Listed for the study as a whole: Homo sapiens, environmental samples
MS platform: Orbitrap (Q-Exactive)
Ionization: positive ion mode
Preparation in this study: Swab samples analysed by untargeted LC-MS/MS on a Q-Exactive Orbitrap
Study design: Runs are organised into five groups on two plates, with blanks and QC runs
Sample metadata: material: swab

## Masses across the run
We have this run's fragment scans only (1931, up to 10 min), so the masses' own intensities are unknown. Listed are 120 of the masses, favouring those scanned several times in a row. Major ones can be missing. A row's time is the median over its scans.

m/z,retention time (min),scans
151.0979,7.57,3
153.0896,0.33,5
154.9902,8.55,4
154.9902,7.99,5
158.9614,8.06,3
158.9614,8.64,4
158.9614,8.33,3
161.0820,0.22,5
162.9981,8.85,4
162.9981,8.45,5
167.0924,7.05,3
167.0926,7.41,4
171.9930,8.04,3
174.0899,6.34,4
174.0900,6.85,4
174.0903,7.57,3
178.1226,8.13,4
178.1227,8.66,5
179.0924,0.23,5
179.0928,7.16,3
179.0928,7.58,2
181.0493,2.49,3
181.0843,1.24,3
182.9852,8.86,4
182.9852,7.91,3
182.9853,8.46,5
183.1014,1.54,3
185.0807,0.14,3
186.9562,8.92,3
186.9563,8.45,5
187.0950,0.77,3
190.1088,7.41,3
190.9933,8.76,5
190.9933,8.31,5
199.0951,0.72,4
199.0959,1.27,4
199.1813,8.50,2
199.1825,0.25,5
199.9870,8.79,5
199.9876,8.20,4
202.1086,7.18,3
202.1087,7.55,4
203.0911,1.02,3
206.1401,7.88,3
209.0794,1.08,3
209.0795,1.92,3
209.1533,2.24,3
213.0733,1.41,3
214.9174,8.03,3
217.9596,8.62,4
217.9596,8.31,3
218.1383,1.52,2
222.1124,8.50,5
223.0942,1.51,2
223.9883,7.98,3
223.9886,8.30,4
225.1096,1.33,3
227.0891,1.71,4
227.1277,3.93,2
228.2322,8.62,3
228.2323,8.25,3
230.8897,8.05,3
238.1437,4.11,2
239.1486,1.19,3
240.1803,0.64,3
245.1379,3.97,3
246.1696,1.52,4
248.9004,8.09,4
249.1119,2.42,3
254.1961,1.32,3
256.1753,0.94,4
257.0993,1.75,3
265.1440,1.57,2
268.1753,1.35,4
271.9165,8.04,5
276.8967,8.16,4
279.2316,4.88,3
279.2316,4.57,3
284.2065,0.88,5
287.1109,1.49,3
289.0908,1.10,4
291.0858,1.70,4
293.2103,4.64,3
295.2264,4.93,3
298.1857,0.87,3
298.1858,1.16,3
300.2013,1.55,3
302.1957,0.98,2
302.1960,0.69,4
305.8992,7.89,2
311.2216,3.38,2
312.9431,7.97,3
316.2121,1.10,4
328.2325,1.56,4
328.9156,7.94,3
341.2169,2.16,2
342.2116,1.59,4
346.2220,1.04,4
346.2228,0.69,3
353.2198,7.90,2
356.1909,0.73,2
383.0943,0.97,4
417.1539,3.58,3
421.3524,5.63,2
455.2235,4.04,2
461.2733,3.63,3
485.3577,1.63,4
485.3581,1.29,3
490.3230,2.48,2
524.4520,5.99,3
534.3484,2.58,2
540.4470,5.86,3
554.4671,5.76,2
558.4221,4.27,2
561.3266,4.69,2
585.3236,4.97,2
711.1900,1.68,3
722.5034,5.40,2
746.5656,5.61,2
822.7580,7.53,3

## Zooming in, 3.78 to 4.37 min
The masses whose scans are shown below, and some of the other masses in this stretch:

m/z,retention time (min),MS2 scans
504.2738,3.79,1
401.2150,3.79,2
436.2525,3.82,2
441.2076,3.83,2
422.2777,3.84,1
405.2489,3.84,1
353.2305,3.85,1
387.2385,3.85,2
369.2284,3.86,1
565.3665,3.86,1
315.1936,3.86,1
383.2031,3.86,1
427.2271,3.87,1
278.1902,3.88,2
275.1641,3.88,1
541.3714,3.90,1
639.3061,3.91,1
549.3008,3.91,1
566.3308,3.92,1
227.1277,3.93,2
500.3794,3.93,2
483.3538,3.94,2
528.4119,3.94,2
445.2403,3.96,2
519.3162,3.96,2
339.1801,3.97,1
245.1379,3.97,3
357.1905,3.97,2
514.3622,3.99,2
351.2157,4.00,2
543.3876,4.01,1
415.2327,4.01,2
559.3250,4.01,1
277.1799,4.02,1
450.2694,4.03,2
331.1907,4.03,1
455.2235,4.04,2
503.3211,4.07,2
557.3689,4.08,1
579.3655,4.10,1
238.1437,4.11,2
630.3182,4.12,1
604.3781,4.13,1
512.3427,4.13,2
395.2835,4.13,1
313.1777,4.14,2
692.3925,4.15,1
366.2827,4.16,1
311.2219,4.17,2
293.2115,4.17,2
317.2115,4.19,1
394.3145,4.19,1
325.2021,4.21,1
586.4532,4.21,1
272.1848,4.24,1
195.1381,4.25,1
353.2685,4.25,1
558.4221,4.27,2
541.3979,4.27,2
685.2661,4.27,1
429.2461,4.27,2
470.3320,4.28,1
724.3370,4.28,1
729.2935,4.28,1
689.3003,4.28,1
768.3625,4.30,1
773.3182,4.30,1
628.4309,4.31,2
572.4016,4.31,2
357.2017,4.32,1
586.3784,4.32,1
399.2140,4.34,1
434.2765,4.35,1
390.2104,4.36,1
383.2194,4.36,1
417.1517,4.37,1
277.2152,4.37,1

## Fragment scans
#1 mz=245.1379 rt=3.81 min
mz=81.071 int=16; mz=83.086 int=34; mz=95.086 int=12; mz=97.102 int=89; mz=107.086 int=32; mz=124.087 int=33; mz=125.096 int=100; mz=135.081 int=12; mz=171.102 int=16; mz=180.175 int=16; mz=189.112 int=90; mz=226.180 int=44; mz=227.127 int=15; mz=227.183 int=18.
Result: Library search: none. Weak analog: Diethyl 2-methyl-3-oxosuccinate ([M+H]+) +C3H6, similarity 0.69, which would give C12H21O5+. Candidate ion formulas, none certain: C12H21O5+ 0.88. If right, neutral C12H20O5, [M+H]+. Under C12H21O5+: peaks explained: 189.112 C9H17O4+, 171.102 C9H15O3+, 135.081 C9H11O+, 125.096 C8H13O+, 107.086 C8H11+, 97.102 C7H13+, 95.086 C7H11+, 83.086 C6H11+, 81.071 C6H9+. Mass differences fit H2O to 227.127, C6H10O5 to 83.086.

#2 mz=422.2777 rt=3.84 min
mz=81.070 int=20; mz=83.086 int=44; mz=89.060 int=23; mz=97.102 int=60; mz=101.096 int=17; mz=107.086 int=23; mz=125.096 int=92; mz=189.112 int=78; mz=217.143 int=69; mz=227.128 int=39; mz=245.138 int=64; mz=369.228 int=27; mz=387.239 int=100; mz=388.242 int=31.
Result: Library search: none. Formula: undetermined. Small ions: 125.096 C8H13O+, 107.086 C8H11+, 101.096 C6H13O+, 97.102 C7H13+, 89.060 C4H9O2+, 83.086 C6H11+, 81.070 C6H9+.

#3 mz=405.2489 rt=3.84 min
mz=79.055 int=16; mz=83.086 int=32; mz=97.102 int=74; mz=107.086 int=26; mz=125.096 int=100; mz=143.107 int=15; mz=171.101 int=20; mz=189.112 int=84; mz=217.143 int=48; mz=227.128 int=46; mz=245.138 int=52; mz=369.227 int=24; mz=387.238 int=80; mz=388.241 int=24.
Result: Best ion formula, uncertain: C20H37O8+.
Peak assignments:
  m/z 79.055 C6H7+
  m/z 83.086 C6H11+
  m/z 97.102 C7H13+
  m/z 107.086 C8H11+
  m/z 125.096 C8H13O+
  m/z 143.107 C8H15O2+
  m/z 171.101 C9H15O3+
  m/z 189.112 C9H17O4+
  m/z 217.143 C11H21O4+
  m/z 227.128 C12H19O4+
  m/z 245.138 C12H21O5+
  m/z 369.227 C20H33O6+ (2 H2O lost)
  m/z 387.238 C20H35O7+ (H2O lost)

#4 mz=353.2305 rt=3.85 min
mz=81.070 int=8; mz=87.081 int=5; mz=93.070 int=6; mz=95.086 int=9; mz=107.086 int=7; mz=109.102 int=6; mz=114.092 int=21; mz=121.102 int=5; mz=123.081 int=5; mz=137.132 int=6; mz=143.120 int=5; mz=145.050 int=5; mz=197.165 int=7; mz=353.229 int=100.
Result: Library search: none. Formula: undetermined. Small ions: 137.132 C10H17+, 123.081 C8H11O+, 121.102 C9H13+, 114.092 C6H12NO+, 109.102 C8H13+, 107.086 C8H11+, 95.086 C7H11+, 93.070 C7H9+, 87.081 C5H11O+, 81.070 C6H9+.

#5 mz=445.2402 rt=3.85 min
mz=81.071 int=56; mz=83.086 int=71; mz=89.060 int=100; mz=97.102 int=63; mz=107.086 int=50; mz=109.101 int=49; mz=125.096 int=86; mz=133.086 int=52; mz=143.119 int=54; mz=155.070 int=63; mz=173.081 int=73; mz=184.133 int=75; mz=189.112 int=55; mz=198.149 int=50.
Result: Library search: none. Formula: undetermined. Small ions: 125.096 C8H13O+, 109.101 C8H13+, 107.086 C8H11+, 97.102 C7H13+, 89.060 C4H9O2+, 83.086 C6H11+, 81.071 C6H9+.

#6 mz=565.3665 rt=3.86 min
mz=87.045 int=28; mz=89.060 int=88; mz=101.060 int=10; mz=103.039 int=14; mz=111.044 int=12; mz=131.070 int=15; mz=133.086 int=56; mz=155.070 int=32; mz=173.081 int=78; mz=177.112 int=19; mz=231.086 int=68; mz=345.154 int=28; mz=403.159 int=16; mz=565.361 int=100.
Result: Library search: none. Formula: undetermined. Small ions: 131.070 C6H11O3+, 111.044 C6H7O2+, 103.039 C4H7O3+, 101.060 C5H9O2+, 89.060 C4H9O2+, 87.045 C4H7O2+.

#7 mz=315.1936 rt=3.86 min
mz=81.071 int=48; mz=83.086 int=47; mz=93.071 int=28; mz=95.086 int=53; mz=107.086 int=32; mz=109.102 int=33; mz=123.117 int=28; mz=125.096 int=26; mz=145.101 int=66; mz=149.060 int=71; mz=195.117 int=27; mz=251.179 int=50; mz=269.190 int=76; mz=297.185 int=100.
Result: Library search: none. Formula: undetermined. Mass differences fit H2O to 297.185. Small ions: 145.101 C11H13+, 125.096 C8H13O+, 123.117 C9H15+, 109.102 C8H13+, 107.086 C8H11+, 95.086 C7H11+, 83.086 C6H11+, 81.071 C6H9+.

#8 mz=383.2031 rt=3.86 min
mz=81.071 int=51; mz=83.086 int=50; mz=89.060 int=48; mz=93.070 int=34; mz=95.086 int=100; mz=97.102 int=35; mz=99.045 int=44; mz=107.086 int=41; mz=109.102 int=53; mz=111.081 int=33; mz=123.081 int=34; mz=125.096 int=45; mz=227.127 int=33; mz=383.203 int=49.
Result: Best ion formula, uncertain: C18H32NaO7+. The call may need more than this one scan. (p = 0.56).
Peak assignments:
  m/z 81.071 C6H9+
  m/z 83.086 C6H11+
  m/z 89.060 C4H9O2+
  m/z 93.070 C7H9+
  m/z 95.086 C7H11+
  m/z 97.102 C7H13+
  m/z 99.045 C5H7O2+
  m/z 107.086 C8H11+
  m/z 109.102 C8H13+
  m/z 111.081 C7H11O+
  m/z 123.081 C8H11O+
  m/z 125.096 C8H13O+
  m/z 383.203 C18H32NaO7+ (precursor)
Candidates for C18H32O7 [M+Na]+, with the chance of each:
  Tributyl citrate, CCCCOC(=O)CC(O)(CC(=O)OCCCC)C(=O)OCCCC 0.43
  not listed 0.57

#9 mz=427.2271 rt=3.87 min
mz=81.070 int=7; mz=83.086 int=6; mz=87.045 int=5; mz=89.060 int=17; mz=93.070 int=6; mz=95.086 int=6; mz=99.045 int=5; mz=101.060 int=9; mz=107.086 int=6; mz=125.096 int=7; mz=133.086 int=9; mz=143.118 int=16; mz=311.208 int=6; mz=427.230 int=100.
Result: Best ion formula, uncertain: C16H32N6NaO6+. Another ion of the same compound would help confirm this. (p = 0.50).
Peak assignments:
  m/z 81.070 C6H9+
  m/z 83.086 C6H11+
  m/z 87.045 C4H7O2+
  m/z 89.060 C4H9O2+
  m/z 93.070 C7H9+
  m/z 95.086 C7H11+
  m/z 99.045 C5H7O2+
  m/z 101.060 C5H9O2+
  m/z 107.086 C8H11+
  m/z 125.096 C8H13O+
  m/z 143.118 C7H15N2O+
  m/z 311.208 C15H27N4O3+
  m/z 427.230 C16H32N6NaO6+ (precursor)

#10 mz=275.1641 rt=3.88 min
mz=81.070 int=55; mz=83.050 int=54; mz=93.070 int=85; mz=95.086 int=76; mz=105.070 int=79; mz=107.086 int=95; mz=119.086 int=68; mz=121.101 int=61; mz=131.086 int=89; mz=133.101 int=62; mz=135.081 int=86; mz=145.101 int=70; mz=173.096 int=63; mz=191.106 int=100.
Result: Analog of 7alpha-Hydroxydehydrocostus lactone (C=C1CCC2(O)C(=C)C(=O)OC2C2C(=C)CCC12); mass difference +28.0313, +C2H4. Ion C17H23O3+, neutral C17H22O3. The link is tentative.
Peak assignments:
  m/z 81.070 C6H9+
  m/z 93.070 C7H9+
  m/z 95.086 C7H11+
  m/z 105.070 C8H9+
  m/z 107.086 C8H11+
  m/z 119.086 C9H11+
  m/z 121.101 C9H13+
  m/z 131.086 C10H11+
  m/z 135.081 C9H11O+
  m/z 145.101 C11H13+
  m/z 173.096 C12H13O+

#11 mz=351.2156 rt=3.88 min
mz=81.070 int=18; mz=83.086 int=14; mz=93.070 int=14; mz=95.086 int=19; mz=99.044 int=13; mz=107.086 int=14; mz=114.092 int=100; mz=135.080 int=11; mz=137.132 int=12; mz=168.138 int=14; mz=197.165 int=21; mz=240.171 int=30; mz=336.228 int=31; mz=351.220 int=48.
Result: Ion C20H31O5+, likely [M+H]+ of C20H30O5; structure open.

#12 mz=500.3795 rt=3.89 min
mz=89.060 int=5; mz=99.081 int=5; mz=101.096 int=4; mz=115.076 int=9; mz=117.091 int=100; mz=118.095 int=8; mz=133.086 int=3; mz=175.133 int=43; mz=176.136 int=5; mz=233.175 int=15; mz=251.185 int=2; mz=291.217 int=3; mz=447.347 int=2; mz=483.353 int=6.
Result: Likely PPG (8), CC(O)COC(C)COC(C)COC(C)COC(C)COC(C)COC(C)COC(C)CO (C24H50O9, [M+NH4]+). (p = 0.77). Likely class: Organooxygen compounds.
Peak assignments:
  m/z 89.060 C4H9O2+ (*COC(C)CO)
  m/z 99.081 C6H11O+
  m/z 115.076 C6H11O2+
  m/z 117.091 C6H13O2+
  m/z 175.133 C9H19O3+
  m/z 233.175 C12H25O4+
  m/z 483.353 C24H51O9+ (NH3 lost)
Candidates for C24H50O9 [M+NH4]+, with the chance of each:
  PPG (8), CC(O)COC(C)COC(C)COC(C)COC(C)COC(C)COC(C)COC(C)CO 0.77
  OCCCOCCCOCCCOCCCOCCCOCCCOCCCOCCCO 0.05
  CC(O)COC(C)COC(C)COC(C)COCC(C)OCC(C)OCC(C)OCC(C)O 0.04
  not listed 0.14

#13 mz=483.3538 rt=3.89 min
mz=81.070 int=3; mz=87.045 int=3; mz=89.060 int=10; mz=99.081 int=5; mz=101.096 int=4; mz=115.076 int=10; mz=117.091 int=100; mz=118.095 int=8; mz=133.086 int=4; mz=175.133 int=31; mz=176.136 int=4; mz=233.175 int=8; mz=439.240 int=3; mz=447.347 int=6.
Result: Appears at about the same time as scan 12, and together they fit one molecule, C24H50O9, as [M+NH4]+ there and [M+H]+ here. Tentatively PPG (8), CC(O)COC(C)COC(C)COC(C)COC(C)COC(C)COC(C)COC(C)CO (C24H50O9, [M+H]+). (p = 0.61).
Peak assignments:
  m/z 89.060 C4H9O2+
  m/z 99.081 C6H11O+
  m/z 115.076 C6H11O2+
  m/z 117.091 C6H13O2+
  m/z 175.133 C9H19O3+
  m/z 233.175 C12H25O4+
Candidates for C24H50O9 [M+H]+, with the chance of each:
  PPG (8), CC(O)COC(C)COC(C)COC(C)COC(C)COC(C)COC(C)COC(C)CO 0.61
  OCCCOCCCOCCCOCCCOCCCOCCCOCCCOCCCO 0.03
  CC(O)COC(C)COC(C)COC(C)COCC(C)OCC(C)OCC(C)OCC(C)O 0.03
  not listed 0.33

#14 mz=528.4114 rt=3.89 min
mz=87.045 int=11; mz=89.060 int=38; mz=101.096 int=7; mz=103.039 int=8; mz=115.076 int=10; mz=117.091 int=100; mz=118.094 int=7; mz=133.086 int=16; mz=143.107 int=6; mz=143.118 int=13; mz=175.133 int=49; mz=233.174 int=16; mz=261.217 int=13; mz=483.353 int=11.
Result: Ion C26H58NO9+, likely [M+NH4]+ of C26H54O9; structure open. A better scan would help confirm this. (p = 0.77).
Peak assignments:
  m/z 87.045 C4H7O2+
  m/z 89.060 C4H9O2+
  m/z 101.096 C6H13O+
  m/z 103.039 C4H7O3+
  m/z 115.076 C6H11O2+
  m/z 117.091 C6H13O2+
  m/z 143.107 C8H15O2+
  m/z 175.133 C9H19O3+
  m/z 233.174 C12H25O4+
  m/z 483.353 C24H51O9+ (C2H7N lost)
Candidates for C26H54O9 [M+NH4]+, with the chance of each:
  CCOCC(C)OCC(C)OCC(C)OCC(C)OCC(C)OCC(C)OCC(C)OCC(C)O 0.17
  CCOC(C)COC(C)COC(C)COC(C)COC(C)COC(C)COC(C)COC(C)CO 0.10
  not listed 0.73

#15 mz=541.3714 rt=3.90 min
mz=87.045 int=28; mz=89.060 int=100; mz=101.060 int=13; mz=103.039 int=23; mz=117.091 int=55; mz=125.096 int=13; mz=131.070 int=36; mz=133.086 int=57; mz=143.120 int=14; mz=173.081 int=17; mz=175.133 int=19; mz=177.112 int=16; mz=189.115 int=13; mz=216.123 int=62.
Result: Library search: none. Formula: undetermined. Small ions: 131.070 C6H11O3+, 125.096 C8H13O+, 117.091 C6H13O2+, 103.039 C4H7O3+, 101.060 C5H9O2+, 89.060 C4H9O2+, 87.045 C4H7O2+.

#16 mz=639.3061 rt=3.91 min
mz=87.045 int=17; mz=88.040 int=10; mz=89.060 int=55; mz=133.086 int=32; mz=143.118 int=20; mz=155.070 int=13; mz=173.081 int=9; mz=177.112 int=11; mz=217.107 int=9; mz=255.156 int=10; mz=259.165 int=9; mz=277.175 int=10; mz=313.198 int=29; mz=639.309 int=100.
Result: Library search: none. Formula: undetermined. Small ions: 89.060 C4H9O2+, 88.040 C3H6NO2+, 87.045 C4H7O2+.

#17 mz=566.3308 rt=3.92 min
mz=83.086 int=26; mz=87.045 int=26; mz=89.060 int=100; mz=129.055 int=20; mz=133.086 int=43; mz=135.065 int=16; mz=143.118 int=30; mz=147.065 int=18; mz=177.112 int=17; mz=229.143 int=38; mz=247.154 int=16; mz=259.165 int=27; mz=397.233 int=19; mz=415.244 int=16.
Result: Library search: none. Formula: undetermined. Small ions: 129.055 C6H9O3+, 89.060 C4H9O2+, 87.045 C4H7O2+, 83.086 C6H11+.

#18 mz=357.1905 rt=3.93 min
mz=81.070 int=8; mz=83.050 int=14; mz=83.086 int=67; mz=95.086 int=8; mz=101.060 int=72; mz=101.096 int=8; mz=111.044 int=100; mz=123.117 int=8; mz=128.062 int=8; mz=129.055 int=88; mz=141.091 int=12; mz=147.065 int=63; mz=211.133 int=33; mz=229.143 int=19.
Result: Ion formula C18H29O7+; adduct and structure open. (p = 0.94).
Peak assignments:
  m/z 81.070 C6H9+
  m/z 83.050 C5H7O+
  m/z 83.086 C6H11+
  m/z 95.086 C7H11+
  m/z 101.060 C5H9O2+
  m/z 101.096 C6H13O+
  m/z 111.044 C6H7O2+
  m/z 123.117 C9H15+
  m/z 129.055 C6H9O3+
  m/z 141.091 C8H13O2+
  m/z 147.065 C6H11O4+
  m/z 211.133 C12H19O3+
  m/z 229.143 C12H21O4+

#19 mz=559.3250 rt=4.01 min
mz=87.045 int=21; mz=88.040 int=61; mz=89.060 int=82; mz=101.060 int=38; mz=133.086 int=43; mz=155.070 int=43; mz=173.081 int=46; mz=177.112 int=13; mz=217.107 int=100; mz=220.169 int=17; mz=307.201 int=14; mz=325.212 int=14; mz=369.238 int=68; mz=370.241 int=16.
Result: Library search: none. Formula: undetermined. Small ions: 101.060 C5H9O2+, 89.060 C4H9O2+, 88.040 C3H6NO2+, 87.045 C4H7O2+.

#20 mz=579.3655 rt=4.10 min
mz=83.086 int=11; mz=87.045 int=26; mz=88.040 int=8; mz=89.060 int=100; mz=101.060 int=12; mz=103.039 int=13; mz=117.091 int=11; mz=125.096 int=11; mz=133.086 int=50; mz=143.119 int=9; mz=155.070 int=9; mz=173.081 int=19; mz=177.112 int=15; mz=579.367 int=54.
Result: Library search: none. Formula: undetermined. Small ions: 155.070 C8H11O3+, 125.096 C8H13O+, 117.091 C6H13O2+, 103.039 C4H7O3+, 101.060 C5H9O2+, 89.060 C4H9O2+, 88.040 C3H6NO2+, 87.045 C4H7O2+, 83.086 C6H11+.

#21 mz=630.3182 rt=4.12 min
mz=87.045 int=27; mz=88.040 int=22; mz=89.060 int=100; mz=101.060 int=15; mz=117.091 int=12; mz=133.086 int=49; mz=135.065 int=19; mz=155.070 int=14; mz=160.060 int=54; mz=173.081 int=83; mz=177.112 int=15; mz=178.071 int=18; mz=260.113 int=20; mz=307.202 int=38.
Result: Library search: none. Formula: undetermined. Small ions: 155.070 C8H11O3+, 117.091 C6H13O2+, 101.060 C5H9O2+, 89.060 C4H9O2+, 88.040 C3H6NO2+, 87.045 C4H7O2+.

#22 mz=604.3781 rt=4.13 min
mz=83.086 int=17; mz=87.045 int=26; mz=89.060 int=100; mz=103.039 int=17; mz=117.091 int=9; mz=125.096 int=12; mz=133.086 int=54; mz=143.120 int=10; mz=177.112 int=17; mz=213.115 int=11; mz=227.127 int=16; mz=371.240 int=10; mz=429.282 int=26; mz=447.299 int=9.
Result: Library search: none. Formula: undetermined. Small ions: 125.096 C8H13O+, 117.091 C6H13O2+, 103.039 C4H7O3+, 89.060 C4H9O2+, 87.045 C4H7O2+, 83.086 C6H11+.

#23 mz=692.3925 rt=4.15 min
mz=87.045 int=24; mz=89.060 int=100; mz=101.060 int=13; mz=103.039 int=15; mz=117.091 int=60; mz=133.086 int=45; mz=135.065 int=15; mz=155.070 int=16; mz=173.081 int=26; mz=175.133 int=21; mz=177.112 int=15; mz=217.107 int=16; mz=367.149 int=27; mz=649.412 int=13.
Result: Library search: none. Formula: undetermined. Small ions: 117.091 C6H13O2+, 103.039 C4H7O3+, 101.060 C5H9O2+, 89.060 C4H9O2+, 87.045 C4H7O2+.

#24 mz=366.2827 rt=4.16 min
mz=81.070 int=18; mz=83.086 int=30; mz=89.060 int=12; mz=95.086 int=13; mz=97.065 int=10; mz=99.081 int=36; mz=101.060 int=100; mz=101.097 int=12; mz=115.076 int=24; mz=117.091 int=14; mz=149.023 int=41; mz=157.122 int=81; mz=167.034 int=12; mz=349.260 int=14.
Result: Ion C18H40NO6+, likely [M+NH4]+ of C18H36O6; structure open. (p = 0.88).
Peak assignments:
  m/z 81.070 C6H9+
  m/z 83.086 C6H11+
  m/z 89.060 C4H9O2+
  m/z 95.086 C7H11+
  m/z 97.065 C6H9O+
  m/z 99.081 C6H11O+
  m/z 101.060 C5H9O2+
  m/z 115.076 C6H11O2+
  m/z 117.091 C6H13O2+
  m/z 157.122 C9H17O2+
  m/z 349.260 C18H37O6+ (NH3 lost)
Candidates for C18H36O6 [M+NH4]+, with the chance of each:
  CC1COC(C)COC(C)COC(C)COC(C)COC(C)CO1 0.07
  1,5,9,13,17,21-hexaoxacyclotetracosane, C1COCCCOCCCOCCCOCCCOCCCOC1 0.04
  C=CCOCC(C)OCC(C)OCC(C)OCC(C)OCC(C)O 0.04
  not listed 0.85

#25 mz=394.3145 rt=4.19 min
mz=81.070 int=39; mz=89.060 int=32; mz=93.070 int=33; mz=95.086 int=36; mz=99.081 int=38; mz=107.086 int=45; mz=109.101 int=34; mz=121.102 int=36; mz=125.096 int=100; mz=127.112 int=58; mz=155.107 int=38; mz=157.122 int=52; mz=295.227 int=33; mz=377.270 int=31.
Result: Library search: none. Candidate ion formulas, none certain: C20H44NO6+ 0.25. Small ions: 157.122 C9H17O2+, 155.107 C9H15O2+, 127.112 C8H15O+, 125.096 C8H13O+, 121.102 C9H13+, 109.101 C8H13+, 107.086 C8H11+, 99.081 C6H11O+, 95.086 C7H11+, 93.070 C7H9+, 89.060 C4H9O2+, 81.070 C6H9+.

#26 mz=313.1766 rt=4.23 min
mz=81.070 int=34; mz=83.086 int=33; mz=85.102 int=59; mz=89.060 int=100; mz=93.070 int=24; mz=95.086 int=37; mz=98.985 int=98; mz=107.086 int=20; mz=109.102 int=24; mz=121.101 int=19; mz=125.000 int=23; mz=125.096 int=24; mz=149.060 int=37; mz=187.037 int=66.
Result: Best ion formula, uncertain: C18H26NaO3+. Another ion of the same compound would help confirm this. (p = 0.67).
Peak assignments:
  m/z 81.070 C6H9+
  m/z 83.086 C6H11+
  m/z 85.102 C6H13+
  m/z 93.070 C7H9+
  m/z 95.086 C7H11+
  m/z 107.086 C8H11+
  m/z 109.102 C8H13+
  m/z 121.101 C9H13+
  m/z 125.096 C8H13O+
  m/z 149.060 C9H9O2+
  m/z 187.037 C9H8NaO3+

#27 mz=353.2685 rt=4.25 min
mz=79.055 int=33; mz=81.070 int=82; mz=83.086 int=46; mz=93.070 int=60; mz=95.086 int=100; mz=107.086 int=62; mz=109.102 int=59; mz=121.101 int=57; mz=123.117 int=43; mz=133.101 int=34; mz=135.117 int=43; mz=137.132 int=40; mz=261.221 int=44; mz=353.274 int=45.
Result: A weak lead: MG 18:3, C21H36O4, [M+H]+. (p = 0.54).
Peak assignments:
  m/z 79.055 C6H7+
  m/z 81.070 C6H9+
  m/z 83.086 C6H11+
  m/z 93.070 C7H9+
  m/z 95.086 C7H11+
  m/z 107.086 C8H11+
  m/z 109.102 C8H13+
  m/z 121.101 C9H13+
  m/z 123.117 C9H15+
  m/z 135.117 C10H15+
  m/z 137.132 C10H17+
  m/z 261.221 C18H29O+ (C3H8O3 lost)

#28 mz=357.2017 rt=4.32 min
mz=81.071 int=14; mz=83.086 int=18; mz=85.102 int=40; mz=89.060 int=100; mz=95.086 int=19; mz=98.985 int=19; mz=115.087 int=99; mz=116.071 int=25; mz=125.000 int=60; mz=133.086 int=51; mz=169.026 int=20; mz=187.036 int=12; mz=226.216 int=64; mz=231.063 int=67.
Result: Best ion formula, uncertain: C20H30NaO4+. Another ion of the same compound would help confirm this. (p = 0.75).
Peak assignments:
  m/z 81.071 C6H9+
  m/z 83.086 C6H11+
  m/z 85.102 C6H13+
  m/z 95.086 C7H11+
  m/z 169.026 C9H6NaO2+
  m/z 187.036 C9H8NaO3+
  m/z 231.063 C11H12NaO4+

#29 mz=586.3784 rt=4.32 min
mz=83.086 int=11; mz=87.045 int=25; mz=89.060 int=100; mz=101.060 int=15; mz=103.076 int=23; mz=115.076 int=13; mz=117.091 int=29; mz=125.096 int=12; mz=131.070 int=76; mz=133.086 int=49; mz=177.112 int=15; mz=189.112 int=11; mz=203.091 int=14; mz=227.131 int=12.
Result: Best ion formula, uncertain: C27H56NO12+. The call may need more than this one scan. (p = 0.55).
Peak assignments:
  m/z 83.086 C6H11+
  m/z 87.045 C4H7O2+
  m/z 89.060 C4H9O2+
  m/z 101.060 C5H9O2+
  m/z 103.076 C5H11O2+
  m/z 115.076 C6H11O2+
  m/z 117.091 C6H13O2+
  m/z 125.096 C8H13O+
  m/z 131.070 C6H11O3+
  m/z 177.112 C8H17O4+
  m/z 189.112 C9H17O4+
  m/z 203.091 C9H15O5+
  m/z 227.131 C15H17NO+•

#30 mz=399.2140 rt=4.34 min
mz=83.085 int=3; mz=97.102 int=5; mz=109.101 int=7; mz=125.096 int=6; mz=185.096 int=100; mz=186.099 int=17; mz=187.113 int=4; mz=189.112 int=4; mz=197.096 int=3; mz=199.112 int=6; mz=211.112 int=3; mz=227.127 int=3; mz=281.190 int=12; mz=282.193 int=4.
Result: Ion C24H31O5+, likely [M+H]+ of C24H30O5; structure open. (p = 0.73).
Peak assignments:
  m/z 97.102 C7H13+
  m/z 109.101 C8H13+
  m/z 125.096 C8H13O+
  m/z 185.096 C13H13O+
  m/z 199.112 C14H15O+
  m/z 281.190 C20H25O+
Candidates, with the chance of each:
  C=C(C)c1ccc2c(c1)C(=O)CC1C(C)(COC(=O)CCC(=O)O)CCCC21C as [M+H]+ (in silico) 0.11
  Abiesadine r, CC(C)(O)c1ccc2c(c1)C(=O)CC1C(C)(COC(=O)CCC(=O)O)CCCC21C as [M+H-H2O]+ 0.10
  CC(=O)c1ccc2c(c1)C=CC1C(C)(CCOC(=O)CCC(=O)O)CCCC21C as [M+H]+ (in silico) 0.03
  not listed 0.76

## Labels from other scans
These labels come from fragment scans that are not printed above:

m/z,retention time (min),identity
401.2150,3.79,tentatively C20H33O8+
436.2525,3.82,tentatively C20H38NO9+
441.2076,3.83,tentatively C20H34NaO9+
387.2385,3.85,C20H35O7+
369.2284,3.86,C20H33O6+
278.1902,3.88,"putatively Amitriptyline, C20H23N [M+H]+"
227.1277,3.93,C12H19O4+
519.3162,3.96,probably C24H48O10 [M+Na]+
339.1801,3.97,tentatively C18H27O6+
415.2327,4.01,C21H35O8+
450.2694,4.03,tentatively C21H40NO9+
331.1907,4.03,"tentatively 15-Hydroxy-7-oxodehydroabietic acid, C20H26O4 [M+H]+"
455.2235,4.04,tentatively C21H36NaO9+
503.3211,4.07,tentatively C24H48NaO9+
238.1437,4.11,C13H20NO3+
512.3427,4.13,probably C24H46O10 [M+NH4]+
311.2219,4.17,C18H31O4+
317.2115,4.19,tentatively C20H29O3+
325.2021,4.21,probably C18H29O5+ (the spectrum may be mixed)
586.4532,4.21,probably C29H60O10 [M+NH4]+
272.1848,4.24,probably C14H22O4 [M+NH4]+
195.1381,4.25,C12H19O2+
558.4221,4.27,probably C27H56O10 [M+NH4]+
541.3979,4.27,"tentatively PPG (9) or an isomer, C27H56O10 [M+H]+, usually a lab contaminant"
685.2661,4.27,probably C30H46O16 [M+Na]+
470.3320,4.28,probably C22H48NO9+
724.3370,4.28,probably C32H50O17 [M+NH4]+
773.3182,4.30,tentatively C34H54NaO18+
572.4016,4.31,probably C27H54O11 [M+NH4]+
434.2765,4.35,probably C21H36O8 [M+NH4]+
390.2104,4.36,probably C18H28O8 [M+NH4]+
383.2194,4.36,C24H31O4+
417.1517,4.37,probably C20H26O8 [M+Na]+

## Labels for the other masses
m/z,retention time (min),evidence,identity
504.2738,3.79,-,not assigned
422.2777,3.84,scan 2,not assigned
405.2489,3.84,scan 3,tentatively C20H37O8+
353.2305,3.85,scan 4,not assigned
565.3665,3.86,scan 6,not assigned
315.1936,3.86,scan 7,not assigned
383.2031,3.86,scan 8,tentatively C18H32NaO7+
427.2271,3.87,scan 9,tentatively C16H32N6NaO6+
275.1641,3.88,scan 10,C17H23O3+
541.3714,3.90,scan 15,not assigned
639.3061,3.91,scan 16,not assigned
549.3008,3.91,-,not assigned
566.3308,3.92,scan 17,not assigned
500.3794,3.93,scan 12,"likely PPG (8), C24H50O9 [M+NH4]+, usually a lab contaminant"
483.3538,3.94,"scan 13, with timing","probably [M+H]+ of the molecule that gives 500.3794 (likely PPG (8)), usually a lab contaminant"
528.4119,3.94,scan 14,probably C26H54O9 [M+NH4]+
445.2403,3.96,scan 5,not assigned
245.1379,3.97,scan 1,not assigned
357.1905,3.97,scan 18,C18H29O7+
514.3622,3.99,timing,probably [M+NH4]+ of the molecule that gives 519.3162 (C24H48O10)
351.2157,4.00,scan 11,probably C20H30O5 [M+H]+
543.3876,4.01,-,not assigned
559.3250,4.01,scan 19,not assigned
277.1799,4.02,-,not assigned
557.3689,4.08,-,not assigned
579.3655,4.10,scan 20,not assigned
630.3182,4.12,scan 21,not assigned
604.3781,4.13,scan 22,not assigned
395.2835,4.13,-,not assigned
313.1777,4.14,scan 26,tentatively C18H26NaO3+
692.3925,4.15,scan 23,not assigned
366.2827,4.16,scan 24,probably C18H36O6 [M+NH4]+
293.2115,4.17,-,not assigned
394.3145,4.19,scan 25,not assigned
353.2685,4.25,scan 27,"tentatively MG 18:3, C21H36O4 [M+H]+"
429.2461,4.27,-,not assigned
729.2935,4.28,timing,probably [M+Na]+ of the molecule that gives 724.3370 (C32H50O17)
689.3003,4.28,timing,probably [M+H-H2O]+ of the molecule that gives 724.3370 (C32H50O17)
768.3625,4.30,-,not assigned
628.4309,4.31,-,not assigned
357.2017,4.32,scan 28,tentatively C20H30NaO4+
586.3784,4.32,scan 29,tentatively C27H56NO12+
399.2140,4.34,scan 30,probably C24H30O5 [M+H]+
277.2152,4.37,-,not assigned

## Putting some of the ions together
- At 3.93 min, 2 masses probably come from one molecule, likely PPG (8) (C24H50O9), usually a lab contaminant: 500.3794 [M+NH4]+ and 483.3538 [M+H]+.
- At 3.96 min, 2 masses probably come from one molecule, C24H48O10: 519.3162 [M+Na]+ and 514.3622 [M+NH4]+.
- At 4.28 min, 3 masses probably come from one molecule, C32H50O17: 724.3370 [M+NH4]+, 729.2935 [M+Na]+ and 689.3003 [M+H-H2O]+.